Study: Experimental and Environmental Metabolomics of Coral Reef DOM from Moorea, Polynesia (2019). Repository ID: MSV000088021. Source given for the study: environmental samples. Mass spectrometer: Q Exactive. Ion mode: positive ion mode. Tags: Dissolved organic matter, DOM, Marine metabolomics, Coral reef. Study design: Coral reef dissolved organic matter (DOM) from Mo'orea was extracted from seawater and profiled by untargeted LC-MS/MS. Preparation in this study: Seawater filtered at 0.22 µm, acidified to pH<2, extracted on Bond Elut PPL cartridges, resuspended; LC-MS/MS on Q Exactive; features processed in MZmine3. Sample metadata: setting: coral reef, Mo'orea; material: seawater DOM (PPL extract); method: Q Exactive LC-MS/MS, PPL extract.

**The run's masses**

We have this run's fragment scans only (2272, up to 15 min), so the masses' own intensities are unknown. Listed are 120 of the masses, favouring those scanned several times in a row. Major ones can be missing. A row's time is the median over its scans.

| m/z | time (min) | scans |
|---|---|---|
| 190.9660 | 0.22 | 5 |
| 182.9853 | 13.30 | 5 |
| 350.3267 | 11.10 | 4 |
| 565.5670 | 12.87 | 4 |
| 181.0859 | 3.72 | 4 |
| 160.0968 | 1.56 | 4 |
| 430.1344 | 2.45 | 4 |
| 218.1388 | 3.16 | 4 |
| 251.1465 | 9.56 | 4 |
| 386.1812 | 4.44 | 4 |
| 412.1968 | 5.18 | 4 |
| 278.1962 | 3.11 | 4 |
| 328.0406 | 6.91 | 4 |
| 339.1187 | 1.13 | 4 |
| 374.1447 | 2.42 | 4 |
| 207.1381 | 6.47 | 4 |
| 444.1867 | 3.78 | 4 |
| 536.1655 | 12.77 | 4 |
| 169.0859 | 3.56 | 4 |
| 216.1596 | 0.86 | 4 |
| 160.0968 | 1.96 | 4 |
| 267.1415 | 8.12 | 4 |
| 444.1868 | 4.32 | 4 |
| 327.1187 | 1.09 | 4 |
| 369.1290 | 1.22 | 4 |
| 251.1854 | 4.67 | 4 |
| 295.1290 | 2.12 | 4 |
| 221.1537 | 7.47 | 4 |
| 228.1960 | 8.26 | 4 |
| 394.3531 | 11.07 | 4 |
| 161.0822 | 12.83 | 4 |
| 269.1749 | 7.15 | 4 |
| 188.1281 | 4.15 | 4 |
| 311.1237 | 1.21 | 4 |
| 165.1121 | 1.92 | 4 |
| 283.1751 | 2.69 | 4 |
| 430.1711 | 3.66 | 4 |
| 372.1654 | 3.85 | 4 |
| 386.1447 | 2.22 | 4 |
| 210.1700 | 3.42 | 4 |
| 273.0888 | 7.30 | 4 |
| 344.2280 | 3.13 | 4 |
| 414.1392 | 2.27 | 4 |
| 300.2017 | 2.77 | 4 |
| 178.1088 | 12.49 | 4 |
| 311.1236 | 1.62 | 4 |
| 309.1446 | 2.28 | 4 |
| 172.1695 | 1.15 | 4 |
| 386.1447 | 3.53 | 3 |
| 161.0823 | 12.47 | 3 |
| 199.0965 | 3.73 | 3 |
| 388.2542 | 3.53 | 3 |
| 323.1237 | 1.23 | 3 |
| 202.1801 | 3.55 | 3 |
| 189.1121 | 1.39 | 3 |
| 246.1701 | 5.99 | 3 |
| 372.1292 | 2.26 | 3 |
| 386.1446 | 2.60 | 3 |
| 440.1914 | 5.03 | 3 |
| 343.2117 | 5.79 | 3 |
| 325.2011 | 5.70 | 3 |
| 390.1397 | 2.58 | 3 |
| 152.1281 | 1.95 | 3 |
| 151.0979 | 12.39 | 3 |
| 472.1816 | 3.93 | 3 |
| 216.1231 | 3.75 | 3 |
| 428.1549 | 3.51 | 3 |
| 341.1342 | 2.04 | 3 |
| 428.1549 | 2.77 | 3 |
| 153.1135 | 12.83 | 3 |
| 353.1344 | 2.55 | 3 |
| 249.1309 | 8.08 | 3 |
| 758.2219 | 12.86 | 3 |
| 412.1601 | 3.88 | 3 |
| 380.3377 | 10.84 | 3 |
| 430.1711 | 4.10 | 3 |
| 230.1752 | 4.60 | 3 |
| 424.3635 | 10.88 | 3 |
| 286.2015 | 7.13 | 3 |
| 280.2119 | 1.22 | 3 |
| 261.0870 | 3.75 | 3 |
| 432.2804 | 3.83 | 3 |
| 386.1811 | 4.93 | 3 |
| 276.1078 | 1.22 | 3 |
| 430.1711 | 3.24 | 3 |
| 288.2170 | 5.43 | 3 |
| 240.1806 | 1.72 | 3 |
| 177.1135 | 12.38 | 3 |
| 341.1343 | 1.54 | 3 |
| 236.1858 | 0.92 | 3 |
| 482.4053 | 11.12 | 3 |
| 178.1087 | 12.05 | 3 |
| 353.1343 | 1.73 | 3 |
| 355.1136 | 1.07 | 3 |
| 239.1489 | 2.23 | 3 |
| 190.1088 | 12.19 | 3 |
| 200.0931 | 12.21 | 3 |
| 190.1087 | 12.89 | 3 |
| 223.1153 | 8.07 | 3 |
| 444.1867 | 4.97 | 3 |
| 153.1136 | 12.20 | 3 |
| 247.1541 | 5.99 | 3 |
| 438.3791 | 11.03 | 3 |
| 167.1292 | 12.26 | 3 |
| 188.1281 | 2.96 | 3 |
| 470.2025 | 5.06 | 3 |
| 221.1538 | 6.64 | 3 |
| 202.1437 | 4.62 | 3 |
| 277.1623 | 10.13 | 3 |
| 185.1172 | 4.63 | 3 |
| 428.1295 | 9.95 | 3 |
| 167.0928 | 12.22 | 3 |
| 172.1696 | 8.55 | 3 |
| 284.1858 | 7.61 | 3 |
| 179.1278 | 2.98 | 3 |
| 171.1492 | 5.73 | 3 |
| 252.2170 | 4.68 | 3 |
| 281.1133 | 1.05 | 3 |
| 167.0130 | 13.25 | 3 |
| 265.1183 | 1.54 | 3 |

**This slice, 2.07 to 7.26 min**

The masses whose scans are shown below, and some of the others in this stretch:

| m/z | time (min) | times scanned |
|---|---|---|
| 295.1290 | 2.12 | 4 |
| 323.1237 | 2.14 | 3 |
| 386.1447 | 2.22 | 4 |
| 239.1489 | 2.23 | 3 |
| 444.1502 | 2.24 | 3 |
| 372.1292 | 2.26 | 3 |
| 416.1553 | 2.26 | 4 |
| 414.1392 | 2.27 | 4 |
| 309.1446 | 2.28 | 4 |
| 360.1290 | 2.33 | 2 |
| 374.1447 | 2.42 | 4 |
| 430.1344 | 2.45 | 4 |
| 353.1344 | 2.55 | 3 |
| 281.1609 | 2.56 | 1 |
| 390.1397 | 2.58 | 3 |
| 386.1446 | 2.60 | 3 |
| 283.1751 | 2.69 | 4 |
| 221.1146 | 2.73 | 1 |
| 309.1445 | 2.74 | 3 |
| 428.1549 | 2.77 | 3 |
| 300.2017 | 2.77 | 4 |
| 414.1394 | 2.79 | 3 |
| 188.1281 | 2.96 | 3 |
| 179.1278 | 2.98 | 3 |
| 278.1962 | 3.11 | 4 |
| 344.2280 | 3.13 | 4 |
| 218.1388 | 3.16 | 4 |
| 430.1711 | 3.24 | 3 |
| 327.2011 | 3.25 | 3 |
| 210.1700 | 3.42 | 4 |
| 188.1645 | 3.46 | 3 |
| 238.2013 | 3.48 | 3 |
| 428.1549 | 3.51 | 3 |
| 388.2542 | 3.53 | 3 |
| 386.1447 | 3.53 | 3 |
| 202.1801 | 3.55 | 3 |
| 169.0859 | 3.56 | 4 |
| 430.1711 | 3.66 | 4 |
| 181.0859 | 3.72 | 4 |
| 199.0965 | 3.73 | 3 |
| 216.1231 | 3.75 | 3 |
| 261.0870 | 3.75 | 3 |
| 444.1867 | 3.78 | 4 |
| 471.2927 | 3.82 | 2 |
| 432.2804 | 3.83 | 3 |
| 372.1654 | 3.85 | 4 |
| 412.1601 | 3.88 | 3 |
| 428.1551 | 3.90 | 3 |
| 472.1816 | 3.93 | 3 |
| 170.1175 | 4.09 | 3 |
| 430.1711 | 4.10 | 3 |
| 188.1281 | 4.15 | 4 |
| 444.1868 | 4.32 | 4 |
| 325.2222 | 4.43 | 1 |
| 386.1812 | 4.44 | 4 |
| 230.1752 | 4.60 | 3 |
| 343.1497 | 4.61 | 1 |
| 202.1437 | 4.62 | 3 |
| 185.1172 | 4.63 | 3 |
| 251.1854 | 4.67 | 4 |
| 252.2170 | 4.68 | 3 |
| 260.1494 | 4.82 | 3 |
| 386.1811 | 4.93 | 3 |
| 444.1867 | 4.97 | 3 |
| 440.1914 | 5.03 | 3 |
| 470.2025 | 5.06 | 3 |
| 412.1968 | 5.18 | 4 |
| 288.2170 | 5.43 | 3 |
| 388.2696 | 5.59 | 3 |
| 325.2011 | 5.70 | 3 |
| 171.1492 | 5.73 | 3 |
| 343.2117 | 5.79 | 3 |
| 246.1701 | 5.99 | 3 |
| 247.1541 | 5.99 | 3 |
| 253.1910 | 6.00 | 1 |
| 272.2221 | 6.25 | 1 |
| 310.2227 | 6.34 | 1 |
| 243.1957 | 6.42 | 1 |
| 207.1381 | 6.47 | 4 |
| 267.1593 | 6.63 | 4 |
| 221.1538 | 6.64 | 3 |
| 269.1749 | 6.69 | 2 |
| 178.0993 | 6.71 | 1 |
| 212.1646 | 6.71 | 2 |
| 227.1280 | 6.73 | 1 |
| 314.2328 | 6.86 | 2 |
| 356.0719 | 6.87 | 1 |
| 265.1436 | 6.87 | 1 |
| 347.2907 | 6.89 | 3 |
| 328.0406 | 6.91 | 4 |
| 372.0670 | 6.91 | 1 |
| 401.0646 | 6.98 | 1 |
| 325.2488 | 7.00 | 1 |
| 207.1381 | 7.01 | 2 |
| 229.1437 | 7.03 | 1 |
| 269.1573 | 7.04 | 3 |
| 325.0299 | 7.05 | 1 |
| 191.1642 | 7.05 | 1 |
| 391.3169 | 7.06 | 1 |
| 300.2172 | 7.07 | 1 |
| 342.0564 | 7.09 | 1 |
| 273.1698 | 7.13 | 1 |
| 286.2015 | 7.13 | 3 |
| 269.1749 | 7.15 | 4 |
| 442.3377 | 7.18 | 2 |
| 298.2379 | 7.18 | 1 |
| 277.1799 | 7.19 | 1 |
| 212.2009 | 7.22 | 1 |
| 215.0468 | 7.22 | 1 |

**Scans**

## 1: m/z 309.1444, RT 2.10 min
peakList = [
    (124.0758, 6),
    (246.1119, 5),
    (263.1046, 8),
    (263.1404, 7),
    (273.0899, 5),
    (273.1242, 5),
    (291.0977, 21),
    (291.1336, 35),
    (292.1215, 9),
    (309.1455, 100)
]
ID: The ion is C15H21N2O5+.

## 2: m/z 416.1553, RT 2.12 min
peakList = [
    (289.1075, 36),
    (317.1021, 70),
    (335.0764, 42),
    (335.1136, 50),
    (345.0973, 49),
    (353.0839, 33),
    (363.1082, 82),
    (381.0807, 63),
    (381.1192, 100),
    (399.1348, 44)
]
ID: Likely formula C18H22O10 ([M+NH4]+, ion C18H26NO10+).

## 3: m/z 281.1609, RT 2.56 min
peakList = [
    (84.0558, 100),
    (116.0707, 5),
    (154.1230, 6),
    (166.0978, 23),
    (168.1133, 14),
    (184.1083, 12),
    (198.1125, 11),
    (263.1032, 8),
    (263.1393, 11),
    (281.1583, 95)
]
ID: By mass alone: 168.1133 C8H14N3O+, 166.0978 C8H12N3O+, 154.1230 C9H16NO+, 116.0707 C5H10NO2+, 84.0558 C3H6N3+. Candidate ion formulas, none certain: C13H21N4O3+, score 0.58. If right, neutral C13H20N4O3, [M+H]+.

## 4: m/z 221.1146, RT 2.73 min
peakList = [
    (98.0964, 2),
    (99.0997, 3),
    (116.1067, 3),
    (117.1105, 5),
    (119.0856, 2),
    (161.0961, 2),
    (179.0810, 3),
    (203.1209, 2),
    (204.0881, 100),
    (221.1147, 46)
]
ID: Precursor loses NH3 to 204.0881.

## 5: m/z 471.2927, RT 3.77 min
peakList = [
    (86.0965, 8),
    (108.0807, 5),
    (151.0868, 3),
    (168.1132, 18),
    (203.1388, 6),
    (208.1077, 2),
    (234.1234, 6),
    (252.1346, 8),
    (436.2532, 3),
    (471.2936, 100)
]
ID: By mass alone: 168.1132 C8H14N3O+, 151.0868 C8H11N2O+, 108.0807 C7H10N+, 86.0965 C5H12N+. Commonly read as 86.0965 (leucine or isoleucine immonium), though other structures fit. Candidate ion formulas, none certain: C21H39N6O6+, score 0.42.

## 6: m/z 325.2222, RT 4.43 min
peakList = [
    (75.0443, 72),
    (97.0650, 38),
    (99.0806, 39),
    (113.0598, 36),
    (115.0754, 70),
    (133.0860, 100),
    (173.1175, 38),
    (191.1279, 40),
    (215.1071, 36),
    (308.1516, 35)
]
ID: Likely formula C15H32O7 ([M+H]+, ion C15H33O7+).

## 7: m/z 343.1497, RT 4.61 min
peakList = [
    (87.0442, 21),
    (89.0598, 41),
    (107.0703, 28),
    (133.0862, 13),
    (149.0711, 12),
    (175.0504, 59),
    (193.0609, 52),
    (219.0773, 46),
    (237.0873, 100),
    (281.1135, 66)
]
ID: Likely formula C15H22N2O7 ([M+H]+, ion C15H23N2O7+).

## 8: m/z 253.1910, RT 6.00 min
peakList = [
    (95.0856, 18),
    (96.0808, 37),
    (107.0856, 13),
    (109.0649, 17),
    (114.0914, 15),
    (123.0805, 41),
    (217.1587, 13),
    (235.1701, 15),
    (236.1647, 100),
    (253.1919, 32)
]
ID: The ion is C14H25N2O2+.

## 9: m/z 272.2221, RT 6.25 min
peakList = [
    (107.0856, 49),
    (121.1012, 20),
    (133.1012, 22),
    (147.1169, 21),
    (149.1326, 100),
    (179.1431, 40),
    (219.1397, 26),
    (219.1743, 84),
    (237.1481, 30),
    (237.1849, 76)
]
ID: Precursor loses H2O + NH3 to 237.1849. Likely formula C15H26O3 ([M+NH4]+, ion C15H30NO3+).

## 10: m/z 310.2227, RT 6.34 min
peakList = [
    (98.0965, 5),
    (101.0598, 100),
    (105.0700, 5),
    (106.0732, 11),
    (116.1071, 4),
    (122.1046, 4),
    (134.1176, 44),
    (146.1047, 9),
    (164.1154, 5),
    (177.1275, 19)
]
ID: Tentative composition C14H32NO6+.

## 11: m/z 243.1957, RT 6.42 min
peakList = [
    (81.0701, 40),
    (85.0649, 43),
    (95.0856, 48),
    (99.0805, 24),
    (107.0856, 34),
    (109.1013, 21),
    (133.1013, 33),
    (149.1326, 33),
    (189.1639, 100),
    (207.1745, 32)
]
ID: Likely formula C14H26O3 ([M+H]+, ion C14H27O3+).

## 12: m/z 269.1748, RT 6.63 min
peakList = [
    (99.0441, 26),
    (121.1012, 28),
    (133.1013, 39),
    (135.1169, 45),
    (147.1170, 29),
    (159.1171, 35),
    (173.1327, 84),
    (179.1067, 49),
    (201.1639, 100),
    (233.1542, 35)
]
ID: Precursor loses 2 H2O to 233.1542. The ion is C15H25O4+.

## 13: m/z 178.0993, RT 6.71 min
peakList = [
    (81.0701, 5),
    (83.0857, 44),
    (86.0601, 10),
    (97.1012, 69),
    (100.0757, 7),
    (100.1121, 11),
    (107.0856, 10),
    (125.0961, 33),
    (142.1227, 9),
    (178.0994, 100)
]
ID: Precursor loses HCl to 142.1227. [M+H]+ of C8H16ClNO; best candidate, uncertain: 8-chlorooctanamide, NC(=O)CCCCCCCCl. Class: Fatty Acyls.
Ranked candidates for C8H16ClNO [M+H]+: 8-chlorooctanamide, NC(=O)CCCCCCCCl 0.64 | something else 0.36

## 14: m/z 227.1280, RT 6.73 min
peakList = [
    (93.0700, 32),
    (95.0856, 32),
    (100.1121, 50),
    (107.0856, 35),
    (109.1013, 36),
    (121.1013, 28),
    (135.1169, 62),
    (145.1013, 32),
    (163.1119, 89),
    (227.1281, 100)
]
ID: Precursor loses CH2O2 + H2O to 163.1119, C5H8O4 to 95.0856. Likely formula C12H18O4 ([M+H]+, ion C12H19O4+).

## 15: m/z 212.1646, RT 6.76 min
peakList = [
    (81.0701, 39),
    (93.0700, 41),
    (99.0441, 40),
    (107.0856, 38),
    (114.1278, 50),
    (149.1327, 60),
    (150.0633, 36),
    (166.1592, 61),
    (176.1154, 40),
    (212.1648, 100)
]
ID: Precursor loses CH2O2 to 166.1592. The ion is C12H22NO2+. This scan alone may not settle the call.
Ranked candidates: azacyclotridecane-2,13-dione, O=C1CCCCCCCCCCC(=O)N1 as [M+H]+ 0.06 | 12-amino-12-oxododecanoic acid, NC(=O)CCCCCCCCCCC(=O)O as [M+H-H2O]+ (in silico) 0.04 | something else 0.90

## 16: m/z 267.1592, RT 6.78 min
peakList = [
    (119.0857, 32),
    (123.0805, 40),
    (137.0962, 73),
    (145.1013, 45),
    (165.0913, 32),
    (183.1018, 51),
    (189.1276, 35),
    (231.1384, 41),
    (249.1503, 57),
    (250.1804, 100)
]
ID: Precursor loses 2 H2O to 231.1384. The ion is C15H23O4+.

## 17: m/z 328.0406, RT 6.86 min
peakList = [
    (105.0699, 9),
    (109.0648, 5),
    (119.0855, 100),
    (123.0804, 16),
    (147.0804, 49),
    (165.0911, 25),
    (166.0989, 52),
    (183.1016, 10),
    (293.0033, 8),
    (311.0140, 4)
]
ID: By mass alone: 123.0804 C8H11O+, 119.0855 C9H11+, 105.0699 C8H9+. Candidate ion formulas, none certain: C14H15ClNO4S+, score 0.39.

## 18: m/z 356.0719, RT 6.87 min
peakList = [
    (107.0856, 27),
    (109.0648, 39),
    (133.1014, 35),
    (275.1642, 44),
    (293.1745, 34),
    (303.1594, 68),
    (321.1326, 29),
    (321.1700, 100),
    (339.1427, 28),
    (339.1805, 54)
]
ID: By mass alone: 133.1014 C10H13+, 109.0648 C7H9O+, 107.0856 C8H11+.

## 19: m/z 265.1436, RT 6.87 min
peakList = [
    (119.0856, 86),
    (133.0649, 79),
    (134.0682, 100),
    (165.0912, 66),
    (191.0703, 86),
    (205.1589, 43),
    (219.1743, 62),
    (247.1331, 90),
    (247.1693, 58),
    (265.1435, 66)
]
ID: Precursor loses H2O to 247.1331, C6H10O4 to 119.0856. Likely formula C15H20O4 ([M+H]+, ion C15H21O4+).

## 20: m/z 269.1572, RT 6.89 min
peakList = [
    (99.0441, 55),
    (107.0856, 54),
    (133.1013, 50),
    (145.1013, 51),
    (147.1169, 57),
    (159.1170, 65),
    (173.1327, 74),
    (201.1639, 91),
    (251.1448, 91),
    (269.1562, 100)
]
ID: Tentative composition C15H25O2S+.

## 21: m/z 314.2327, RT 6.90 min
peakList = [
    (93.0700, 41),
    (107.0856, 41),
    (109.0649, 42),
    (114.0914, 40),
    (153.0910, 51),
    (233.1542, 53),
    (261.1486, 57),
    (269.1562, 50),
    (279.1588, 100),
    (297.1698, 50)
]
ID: Tentative composition C17H32NO4+.

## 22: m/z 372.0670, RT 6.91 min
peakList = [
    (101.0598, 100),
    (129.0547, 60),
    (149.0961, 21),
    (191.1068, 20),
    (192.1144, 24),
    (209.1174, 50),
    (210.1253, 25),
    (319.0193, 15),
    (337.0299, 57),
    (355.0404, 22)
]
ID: Precursor loses NH3 to 355.0404, H2O + NH3 to 337.0299. By mass alone: 149.0961 C10H13O+, 129.0547 C6H9O3+, 101.0598 C5H9O2+. Candidate ion formulas, none certain: C16H19ClNO5S+, score 0.38; C15H19NO6PS+, score 0.32.

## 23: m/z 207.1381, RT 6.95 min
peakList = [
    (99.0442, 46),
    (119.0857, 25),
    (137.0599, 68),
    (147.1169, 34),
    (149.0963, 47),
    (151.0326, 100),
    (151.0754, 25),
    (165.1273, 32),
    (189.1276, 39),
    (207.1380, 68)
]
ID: Precursor loses H2O to 189.1276, C2H2O to 165.1273, C4H8 to 151.0754, C2H4O2 to 147.1169. The ion is C13H19O2+.

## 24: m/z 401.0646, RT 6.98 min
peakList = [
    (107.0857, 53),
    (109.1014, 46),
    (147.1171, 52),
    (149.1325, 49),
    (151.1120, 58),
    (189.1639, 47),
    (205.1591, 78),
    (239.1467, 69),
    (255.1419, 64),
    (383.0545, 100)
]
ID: Precursor loses H2O to 383.0545. By mass alone: 151.1120 C10H15O+, 149.1325 C11H17+, 147.1171 C11H15+, 109.1014 C8H13+, 107.0857 C8H11+.

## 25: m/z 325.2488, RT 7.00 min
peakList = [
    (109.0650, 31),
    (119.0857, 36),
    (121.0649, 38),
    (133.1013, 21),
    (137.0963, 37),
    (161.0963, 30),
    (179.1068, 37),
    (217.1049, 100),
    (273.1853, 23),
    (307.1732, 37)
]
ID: Likely formula C18H32N2O3 ([M+H]+, ion C18H33N2O3+). This scan alone may not settle the call.

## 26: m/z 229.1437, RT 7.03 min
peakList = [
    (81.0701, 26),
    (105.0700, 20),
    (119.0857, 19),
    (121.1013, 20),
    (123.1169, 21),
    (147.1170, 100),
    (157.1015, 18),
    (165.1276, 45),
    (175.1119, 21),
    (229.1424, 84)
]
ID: Precursor loses 3 H2O to 175.1119, CH2O2 + H2O to 165.1276. Probably FA 12:2;O2, C12H20O4, as [M+H]+.

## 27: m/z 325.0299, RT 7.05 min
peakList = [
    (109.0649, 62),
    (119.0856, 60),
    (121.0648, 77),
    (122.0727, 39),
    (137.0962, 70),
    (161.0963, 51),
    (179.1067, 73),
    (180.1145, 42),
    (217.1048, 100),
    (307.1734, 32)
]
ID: By mass alone: 121.0648 C8H9O+, 119.0856 C9H11+, 109.0649 C7H9O+.

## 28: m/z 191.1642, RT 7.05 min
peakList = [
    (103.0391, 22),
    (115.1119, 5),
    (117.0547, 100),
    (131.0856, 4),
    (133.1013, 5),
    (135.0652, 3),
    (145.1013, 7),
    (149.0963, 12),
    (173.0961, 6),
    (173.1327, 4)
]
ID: The ion is C10H23O3+. Another ion of the same compound would help confirm this. Some main peaks are unassigned, so the spectrum may be mixed.

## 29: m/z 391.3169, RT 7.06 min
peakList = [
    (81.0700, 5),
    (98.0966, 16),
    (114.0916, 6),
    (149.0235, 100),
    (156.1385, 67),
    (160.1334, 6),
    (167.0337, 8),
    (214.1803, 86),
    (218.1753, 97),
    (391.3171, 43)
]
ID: By mass alone: 160.1334 C8H18NO2+, 156.1385 C9H18NO+, 114.0916 C6H12NO+, 98.0966 C6H12N+, 81.0700 C6H9+.

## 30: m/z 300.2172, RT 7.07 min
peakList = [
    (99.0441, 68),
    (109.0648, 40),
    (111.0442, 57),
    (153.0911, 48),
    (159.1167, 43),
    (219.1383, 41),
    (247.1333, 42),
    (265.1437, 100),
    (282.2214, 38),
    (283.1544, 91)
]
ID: Tentative composition C16H30NO4+. This scan alone may not settle the call.

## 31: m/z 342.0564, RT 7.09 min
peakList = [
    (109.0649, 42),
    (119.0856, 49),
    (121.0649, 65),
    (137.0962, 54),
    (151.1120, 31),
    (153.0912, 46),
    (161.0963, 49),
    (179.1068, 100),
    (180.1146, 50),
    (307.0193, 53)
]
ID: Precursor loses H2O + NH3 to 307.0193. By mass alone: 137.0962 C9H13O+, 121.0649 C8H9O+, 119.0856 C9H11+, 109.0649 C7H9O+. Candidate ion formulas, none certain: C15H17ClNO4S+, score 0.36.

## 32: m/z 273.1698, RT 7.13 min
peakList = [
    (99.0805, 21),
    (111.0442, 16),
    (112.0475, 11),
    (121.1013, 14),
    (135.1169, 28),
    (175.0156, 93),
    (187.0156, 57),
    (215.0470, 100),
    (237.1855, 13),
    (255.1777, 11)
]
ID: The ion is C14H25O5+. Another ion of the same compound would help confirm this. Some main peaks are unassigned, so the spectrum may be mixed.

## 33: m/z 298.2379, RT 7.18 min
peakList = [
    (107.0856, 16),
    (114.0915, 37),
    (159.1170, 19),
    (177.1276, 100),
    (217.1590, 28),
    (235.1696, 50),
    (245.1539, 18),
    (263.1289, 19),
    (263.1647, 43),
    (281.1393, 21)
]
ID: Tentative composition C17H32NO3+.

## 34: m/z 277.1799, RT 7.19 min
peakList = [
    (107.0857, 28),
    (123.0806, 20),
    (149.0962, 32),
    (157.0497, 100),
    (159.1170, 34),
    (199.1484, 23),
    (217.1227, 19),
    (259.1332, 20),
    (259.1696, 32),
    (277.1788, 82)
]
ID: Precursor loses H2O to 259.1696. The ion is C17H25O3+.

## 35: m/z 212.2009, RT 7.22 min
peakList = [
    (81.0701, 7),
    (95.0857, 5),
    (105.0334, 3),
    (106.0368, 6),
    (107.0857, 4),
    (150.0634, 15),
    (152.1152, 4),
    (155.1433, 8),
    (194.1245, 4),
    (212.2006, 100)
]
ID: Tentative composition C13H26NO+.

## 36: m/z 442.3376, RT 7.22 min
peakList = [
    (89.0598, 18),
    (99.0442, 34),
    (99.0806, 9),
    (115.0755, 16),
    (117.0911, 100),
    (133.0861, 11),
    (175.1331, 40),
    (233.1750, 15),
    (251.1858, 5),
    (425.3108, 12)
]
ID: Precursor loses NH3 to 425.3108. Likely PPG (7), CC(O)COC(C)COC(C)COC(C)COC(C)COC(C)COC(C)CO or a close isomer (C21H44O8, [M+NH4]+). Class: Organooxygen compounds.
Ranked candidates for C21H44O8 [M+NH4]+: PPG (7), CC(O)COC(C)COC(C)COC(C)COC(C)COC(C)COC(C)CO 0.43 | OCCCOCCCOCCCOCCCOCCCOCCCOCCCO 0.10 | CC(O)COCC(C)OCC(C)OCC(C)OCC(C)OCC(C)OCC(C)O 0.07 | something else 0.40

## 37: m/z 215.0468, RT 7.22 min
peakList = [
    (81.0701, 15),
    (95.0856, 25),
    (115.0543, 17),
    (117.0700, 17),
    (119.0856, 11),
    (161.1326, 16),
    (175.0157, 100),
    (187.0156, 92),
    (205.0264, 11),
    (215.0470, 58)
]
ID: Precursor loses C2H4 to 187.0156, H3PO4 to 117.0700. Likely formula C9H11O4P ([M+H]+, ion C9H12O4P+).

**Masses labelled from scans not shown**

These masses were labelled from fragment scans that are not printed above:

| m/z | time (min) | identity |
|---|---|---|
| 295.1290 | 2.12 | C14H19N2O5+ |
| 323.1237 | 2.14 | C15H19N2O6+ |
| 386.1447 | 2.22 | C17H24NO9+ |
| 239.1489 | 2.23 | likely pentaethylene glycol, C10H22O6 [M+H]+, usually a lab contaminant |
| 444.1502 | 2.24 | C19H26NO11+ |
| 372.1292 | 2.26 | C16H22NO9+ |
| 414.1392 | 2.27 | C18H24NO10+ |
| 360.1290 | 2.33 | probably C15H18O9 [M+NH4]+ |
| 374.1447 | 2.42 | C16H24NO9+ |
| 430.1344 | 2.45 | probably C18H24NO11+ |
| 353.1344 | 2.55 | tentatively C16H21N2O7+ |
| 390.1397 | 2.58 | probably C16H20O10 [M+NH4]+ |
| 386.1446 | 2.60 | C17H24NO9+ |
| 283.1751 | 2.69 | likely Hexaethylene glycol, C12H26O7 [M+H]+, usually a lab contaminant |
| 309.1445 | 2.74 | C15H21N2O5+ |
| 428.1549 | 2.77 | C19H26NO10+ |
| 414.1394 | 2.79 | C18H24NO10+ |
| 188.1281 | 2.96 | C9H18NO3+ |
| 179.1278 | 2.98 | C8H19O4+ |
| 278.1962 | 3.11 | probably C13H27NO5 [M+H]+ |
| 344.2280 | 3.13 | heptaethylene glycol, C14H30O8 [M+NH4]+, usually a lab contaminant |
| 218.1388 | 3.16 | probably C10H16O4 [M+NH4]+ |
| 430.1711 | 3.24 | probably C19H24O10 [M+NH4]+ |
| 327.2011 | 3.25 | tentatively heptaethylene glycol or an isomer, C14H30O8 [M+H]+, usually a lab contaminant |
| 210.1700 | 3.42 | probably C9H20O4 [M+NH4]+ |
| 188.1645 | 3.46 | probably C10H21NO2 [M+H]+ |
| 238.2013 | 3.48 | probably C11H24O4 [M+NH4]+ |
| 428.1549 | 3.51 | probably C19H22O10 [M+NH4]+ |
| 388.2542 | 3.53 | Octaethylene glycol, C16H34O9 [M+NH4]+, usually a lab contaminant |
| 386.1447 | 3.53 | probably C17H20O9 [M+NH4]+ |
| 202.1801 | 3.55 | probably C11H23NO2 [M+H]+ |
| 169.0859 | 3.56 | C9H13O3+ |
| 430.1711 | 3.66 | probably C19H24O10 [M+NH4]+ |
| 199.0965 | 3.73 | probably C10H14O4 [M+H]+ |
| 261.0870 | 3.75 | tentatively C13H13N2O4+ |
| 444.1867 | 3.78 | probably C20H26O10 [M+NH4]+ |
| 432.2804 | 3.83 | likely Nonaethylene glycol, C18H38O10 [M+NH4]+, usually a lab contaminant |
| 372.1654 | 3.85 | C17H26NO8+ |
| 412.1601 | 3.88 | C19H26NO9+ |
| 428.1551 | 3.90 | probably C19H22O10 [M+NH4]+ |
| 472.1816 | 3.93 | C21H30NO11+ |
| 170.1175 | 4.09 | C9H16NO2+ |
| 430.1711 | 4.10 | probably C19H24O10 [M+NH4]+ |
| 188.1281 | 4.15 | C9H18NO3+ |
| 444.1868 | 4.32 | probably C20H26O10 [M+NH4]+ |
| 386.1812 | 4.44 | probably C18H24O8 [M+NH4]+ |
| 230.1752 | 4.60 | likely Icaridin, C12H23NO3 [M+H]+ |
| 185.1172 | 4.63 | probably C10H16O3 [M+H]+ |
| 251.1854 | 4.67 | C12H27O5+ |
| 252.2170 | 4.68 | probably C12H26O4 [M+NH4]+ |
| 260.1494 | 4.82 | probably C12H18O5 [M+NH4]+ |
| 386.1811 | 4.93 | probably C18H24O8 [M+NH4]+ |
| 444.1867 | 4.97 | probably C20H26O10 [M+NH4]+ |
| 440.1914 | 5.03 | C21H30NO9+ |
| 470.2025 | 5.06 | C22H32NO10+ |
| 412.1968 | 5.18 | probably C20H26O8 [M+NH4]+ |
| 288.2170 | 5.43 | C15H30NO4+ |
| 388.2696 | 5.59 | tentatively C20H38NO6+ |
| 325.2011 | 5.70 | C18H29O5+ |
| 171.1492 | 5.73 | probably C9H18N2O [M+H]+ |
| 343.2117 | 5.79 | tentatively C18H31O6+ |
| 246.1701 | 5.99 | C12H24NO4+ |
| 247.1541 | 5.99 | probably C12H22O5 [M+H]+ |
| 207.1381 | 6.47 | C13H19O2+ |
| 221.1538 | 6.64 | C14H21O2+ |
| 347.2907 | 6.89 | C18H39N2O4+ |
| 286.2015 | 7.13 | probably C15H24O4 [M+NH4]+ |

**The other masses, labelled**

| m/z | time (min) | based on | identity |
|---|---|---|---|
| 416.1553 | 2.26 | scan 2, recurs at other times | probably C18H22O10 [M+NH4]+ (perhaps background, or a peak's tail) |
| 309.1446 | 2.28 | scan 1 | C15H21N2O5+ |
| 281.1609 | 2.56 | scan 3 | unlabelled |
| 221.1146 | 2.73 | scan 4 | unlabelled |
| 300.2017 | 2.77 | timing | probably [M+NH4]+ of the molecule that gives 283.1751 (likely Hexaethylene glycol), usually a lab contaminant |
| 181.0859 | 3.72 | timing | probably [M+H-H2O]+ of the molecule that gives 199.0965 (C10H14O4) |
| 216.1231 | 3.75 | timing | probably [M+NH4]+ of the molecule that gives 199.0965 (C10H14O4) |
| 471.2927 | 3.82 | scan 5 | unlabelled |
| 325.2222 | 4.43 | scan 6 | probably C15H32O7 [M+H]+ |
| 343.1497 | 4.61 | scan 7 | probably C15H22N2O7 [M+H]+ |
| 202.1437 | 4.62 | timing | probably [M+NH4]+ of the molecule that gives 185.1172 (C10H16O3) |
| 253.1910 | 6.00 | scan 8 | C14H25N2O2+ |
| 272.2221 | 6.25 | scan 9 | probably C15H26O3 [M+NH4]+ |
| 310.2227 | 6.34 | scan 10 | tentatively C14H32NO6+ |
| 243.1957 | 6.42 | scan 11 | probably C14H26O3 [M+H]+ |
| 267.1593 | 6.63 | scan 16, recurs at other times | C15H23O4+ (perhaps background, or a peak's tail) |
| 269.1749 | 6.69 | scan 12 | C15H25O4+ |
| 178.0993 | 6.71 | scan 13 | tentatively 8-chlorooctanamide, C8H16ClNO [M+H]+ |
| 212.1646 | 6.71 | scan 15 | probably C12H22NO2+ |
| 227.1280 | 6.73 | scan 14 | probably C12H18O4 [M+H]+ |
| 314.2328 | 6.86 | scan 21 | tentatively C17H32NO4+ |
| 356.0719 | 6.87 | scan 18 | unlabelled |
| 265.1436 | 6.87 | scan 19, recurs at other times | probably C15H20O4 [M+H]+ (perhaps background, or a peak's tail) |
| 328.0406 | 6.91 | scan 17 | unlabelled |
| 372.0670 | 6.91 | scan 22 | unlabelled |
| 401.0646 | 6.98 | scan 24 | unlabelled |
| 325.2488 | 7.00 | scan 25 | probably C18H32N2O3 [M+H]+ |
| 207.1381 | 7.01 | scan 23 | C13H19O2+ |
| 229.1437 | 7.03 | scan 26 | likely FA 12:2;O2, C12H20O4 [M+H]+ |
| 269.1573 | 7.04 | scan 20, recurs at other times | tentatively C15H25O2S+ (perhaps background, or a peak's tail) |
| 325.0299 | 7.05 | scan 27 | unlabelled |
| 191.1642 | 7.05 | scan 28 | probably C10H23O3+ (the spectrum may be mixed) |
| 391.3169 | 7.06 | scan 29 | unlabelled |
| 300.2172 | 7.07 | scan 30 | tentatively C16H30NO4+ |
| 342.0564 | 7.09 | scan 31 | unlabelled |
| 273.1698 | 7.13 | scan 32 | probably C14H25O5+ (the spectrum may be mixed) |
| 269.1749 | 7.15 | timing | probably [M+H]+ of the molecule that gives 286.2015 (C15H24O4) |
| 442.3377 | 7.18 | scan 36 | likely PPG (7) or an isomer, C21H44O8 [M+NH4]+, usually a lab contaminant |
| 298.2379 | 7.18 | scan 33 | tentatively C17H32NO3+ |
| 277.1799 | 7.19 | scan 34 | C17H25O3+ |
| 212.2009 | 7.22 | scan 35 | tentatively C13H26NO+ |
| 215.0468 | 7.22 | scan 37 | probably C9H11O4P [M+H]+ |

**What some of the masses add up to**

- At 2.69 min, 2 masses probably come from one molecule, likely Hexaethylene glycol (C12H26O7), usually a lab contaminant: 283.1751 [M+H]+ and 300.2017 [M+NH4]+.
- At 3.73 min, 3 masses probably come from one molecule, C10H14O4: 199.0965 [M+H]+, 216.1231 [M+NH4]+ and 181.0859 [M+H-H2O]+.
- At 4.63 min, 2 masses probably come from one molecule, C10H16O3: 185.1172 [M+H]+ and 202.1437 [M+NH4]+.
- At 7.13 min, 2 masses probably come from one molecule, C15H24O4: 286.2015 [M+NH4]+ and 269.1749 [M+H]+.